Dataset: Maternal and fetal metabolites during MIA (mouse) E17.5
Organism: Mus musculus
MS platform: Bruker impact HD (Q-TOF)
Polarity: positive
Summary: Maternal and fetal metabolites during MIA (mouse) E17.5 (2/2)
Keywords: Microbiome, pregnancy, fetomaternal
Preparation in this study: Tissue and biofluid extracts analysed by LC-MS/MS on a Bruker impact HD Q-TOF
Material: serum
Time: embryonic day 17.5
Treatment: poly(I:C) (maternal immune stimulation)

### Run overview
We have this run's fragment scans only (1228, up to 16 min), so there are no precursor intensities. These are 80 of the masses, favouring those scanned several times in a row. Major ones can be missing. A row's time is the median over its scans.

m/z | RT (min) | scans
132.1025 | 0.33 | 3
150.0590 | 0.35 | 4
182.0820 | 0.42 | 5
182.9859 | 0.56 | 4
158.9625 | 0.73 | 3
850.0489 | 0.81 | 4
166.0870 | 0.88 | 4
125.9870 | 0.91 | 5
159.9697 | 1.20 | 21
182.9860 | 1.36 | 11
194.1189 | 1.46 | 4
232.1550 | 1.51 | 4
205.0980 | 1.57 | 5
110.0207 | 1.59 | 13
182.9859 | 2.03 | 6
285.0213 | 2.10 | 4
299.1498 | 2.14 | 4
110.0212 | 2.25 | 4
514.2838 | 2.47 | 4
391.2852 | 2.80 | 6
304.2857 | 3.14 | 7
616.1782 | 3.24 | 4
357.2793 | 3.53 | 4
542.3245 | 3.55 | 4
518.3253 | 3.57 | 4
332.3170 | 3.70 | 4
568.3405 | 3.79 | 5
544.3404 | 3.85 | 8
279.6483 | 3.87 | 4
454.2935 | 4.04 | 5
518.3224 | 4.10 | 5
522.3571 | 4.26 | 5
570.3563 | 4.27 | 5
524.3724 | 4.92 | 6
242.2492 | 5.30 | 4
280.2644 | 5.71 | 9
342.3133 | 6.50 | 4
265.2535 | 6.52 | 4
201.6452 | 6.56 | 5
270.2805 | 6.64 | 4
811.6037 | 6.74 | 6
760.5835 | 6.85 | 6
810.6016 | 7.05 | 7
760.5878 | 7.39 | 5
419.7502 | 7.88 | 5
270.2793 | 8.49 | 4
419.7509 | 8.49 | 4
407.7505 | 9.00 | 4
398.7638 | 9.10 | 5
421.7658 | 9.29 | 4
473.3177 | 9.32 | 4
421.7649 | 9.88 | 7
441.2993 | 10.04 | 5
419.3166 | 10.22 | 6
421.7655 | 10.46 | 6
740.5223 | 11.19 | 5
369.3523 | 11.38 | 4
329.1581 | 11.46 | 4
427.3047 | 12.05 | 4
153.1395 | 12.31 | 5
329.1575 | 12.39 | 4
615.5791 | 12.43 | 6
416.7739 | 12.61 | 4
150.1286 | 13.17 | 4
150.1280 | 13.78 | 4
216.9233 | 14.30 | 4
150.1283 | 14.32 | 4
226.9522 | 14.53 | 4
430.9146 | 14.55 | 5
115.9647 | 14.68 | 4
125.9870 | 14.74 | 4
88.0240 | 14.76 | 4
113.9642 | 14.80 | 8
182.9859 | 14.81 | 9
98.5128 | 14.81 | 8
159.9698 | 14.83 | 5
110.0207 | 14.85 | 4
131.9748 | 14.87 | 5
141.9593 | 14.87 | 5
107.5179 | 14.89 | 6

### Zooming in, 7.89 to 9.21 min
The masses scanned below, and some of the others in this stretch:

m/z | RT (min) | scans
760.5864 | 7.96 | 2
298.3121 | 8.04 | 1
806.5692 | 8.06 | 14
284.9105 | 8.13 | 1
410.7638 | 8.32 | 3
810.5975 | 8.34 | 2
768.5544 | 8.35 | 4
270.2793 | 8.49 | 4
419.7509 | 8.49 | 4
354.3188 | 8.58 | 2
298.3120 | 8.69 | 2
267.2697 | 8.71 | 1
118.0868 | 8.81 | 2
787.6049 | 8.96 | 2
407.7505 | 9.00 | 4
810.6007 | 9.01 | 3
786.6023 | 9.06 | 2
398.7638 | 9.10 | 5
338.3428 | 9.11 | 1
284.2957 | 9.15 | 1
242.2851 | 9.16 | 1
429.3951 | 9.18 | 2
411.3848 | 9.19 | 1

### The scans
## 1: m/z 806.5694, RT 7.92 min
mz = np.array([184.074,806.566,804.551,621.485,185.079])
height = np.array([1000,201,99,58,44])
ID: Likely formula C46H80NO8P ([M+H]+, ion C46H81NO8P+). (p = 0.94)

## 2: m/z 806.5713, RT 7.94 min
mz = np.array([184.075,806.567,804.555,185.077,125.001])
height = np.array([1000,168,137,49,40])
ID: Level 3: PC 38:6 | C46H80NO8P | [M+H]+.

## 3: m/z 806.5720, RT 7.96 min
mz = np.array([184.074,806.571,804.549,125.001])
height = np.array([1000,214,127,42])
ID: Likely formula C46H80NO8P ([M+H]+, ion C46H81NO8P+). (p = 0.94)

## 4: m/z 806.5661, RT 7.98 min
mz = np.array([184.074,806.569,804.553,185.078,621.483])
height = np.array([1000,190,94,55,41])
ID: Fragments are those of a phosphatidylcholine. Mass fits PC 38:6, C46H80NO8P, as [M+H]+.

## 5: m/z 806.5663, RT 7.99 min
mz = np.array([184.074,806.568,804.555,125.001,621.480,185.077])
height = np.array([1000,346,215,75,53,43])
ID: Likely formula C46H80NO8P ([M+H]+, ion C46H81NO8P+). (p = 0.94) Likely class: Glycerophospholipids.

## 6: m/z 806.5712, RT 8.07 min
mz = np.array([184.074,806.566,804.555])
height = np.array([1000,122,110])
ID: Likely formula C46H80NO8P ([M+H]+, ion C46H81NO8P+). (p = 0.94)

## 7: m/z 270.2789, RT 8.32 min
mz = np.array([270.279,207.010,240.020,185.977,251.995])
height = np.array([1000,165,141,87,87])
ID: Tentative composition C17H36NO+. A better scan would help confirm this.

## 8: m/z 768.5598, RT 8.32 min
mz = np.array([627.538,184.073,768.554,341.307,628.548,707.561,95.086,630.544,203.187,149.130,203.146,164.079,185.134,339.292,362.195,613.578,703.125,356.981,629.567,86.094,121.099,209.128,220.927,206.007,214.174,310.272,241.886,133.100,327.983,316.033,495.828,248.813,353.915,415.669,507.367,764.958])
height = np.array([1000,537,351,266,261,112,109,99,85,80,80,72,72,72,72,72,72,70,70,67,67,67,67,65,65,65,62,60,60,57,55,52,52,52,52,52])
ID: Peaks explained: 627.538 C41H71O4+, 341.307 C21H41O3+, 184.073 C5H15NO4P+, 95.086 C7H11+. Tentative composition C43H79NO8P+. (p = 0.58)

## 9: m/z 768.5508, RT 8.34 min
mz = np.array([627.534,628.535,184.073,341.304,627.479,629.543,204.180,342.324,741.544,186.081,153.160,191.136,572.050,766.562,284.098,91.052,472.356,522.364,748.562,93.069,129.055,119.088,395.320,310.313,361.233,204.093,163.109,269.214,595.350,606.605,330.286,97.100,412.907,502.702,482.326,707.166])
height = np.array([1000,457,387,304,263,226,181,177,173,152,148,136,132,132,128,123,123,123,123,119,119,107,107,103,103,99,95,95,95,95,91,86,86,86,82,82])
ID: Fragment formulas: 627.534 C41H71O4+, 341.304 C21H41O3+, 184.073 C5H15NO4P+. Composition C43H79NO8P+; not identified further. (p = 0.94)

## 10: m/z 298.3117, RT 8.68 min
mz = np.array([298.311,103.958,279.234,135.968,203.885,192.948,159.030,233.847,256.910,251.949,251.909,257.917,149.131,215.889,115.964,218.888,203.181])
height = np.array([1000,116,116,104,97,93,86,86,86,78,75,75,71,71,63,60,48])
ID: Composition C19H40NO+; not identified further. A better scan would help confirm this.

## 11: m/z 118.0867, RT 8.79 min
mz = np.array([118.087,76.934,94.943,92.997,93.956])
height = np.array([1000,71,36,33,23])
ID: Tentative composition C5H12NO2+.

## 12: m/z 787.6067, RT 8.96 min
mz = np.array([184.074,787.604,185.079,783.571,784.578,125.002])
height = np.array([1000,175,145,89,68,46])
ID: Composition C44H85NO8P+; not identified further. What was isolated is the M+1 isotope of that ion. (p = 0.97)

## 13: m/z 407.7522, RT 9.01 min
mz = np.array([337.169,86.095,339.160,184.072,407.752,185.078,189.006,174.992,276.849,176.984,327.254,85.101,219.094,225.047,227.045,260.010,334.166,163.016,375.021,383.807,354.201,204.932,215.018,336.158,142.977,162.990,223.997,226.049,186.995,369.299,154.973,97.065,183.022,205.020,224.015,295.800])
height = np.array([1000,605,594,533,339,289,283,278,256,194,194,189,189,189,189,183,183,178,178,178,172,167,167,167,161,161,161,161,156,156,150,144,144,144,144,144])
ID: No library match. No formula scored well.

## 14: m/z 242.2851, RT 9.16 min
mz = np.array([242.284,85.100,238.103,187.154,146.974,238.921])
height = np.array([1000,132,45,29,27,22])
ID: Composition C16H36N+; not identified further. (p = 0.97) Likely class: Organonitrogen compounds.

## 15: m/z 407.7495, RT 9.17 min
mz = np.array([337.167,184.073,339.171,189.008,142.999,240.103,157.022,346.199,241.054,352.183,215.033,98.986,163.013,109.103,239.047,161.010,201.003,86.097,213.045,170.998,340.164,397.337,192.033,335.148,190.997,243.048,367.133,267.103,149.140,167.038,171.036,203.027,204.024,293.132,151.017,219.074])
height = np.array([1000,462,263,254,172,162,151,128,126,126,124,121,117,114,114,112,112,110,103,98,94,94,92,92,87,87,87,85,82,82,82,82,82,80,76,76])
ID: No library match. No formula scored well.

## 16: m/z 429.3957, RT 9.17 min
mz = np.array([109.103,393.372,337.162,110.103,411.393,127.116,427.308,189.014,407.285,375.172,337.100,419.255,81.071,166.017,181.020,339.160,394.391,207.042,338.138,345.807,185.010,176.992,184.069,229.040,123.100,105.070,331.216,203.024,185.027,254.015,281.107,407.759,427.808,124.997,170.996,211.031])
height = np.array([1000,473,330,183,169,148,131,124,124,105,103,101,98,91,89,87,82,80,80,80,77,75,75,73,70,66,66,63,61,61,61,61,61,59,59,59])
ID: Tentative composition C26H53O4+. A better scan would help confirm this. Some main peaks are unassigned, so the spectrum may be mixed.

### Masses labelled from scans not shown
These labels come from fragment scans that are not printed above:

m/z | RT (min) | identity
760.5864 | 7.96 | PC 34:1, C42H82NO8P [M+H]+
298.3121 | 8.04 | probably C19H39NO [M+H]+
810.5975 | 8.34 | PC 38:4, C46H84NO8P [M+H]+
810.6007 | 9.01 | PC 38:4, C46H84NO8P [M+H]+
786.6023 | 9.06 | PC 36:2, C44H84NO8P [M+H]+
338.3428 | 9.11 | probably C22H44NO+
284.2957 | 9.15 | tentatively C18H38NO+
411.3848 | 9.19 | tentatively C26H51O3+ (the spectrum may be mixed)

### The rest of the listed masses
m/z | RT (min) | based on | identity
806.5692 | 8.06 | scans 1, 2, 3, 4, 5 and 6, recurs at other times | PC 38:6, C46H80NO8P [M+H]+ (perhaps background, or a peak's tail)
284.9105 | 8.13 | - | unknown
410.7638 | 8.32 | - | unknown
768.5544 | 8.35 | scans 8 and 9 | tentatively C43H79NO8P+
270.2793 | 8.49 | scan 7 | tentatively C17H36NO+
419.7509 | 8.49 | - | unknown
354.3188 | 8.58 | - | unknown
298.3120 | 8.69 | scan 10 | probably C19H40NO+
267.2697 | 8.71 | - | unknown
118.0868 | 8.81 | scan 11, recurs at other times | tentatively C5H12NO2+ (perhaps background, or a peak's tail)
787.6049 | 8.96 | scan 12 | perhaps an isotope peak of C44H85NO8P+
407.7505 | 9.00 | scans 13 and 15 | unknown
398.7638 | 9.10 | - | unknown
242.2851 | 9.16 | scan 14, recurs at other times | C16H36N+ (perhaps background, or a peak's tail)
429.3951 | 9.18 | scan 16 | tentatively C26H53O4+ (the spectrum may be mixed)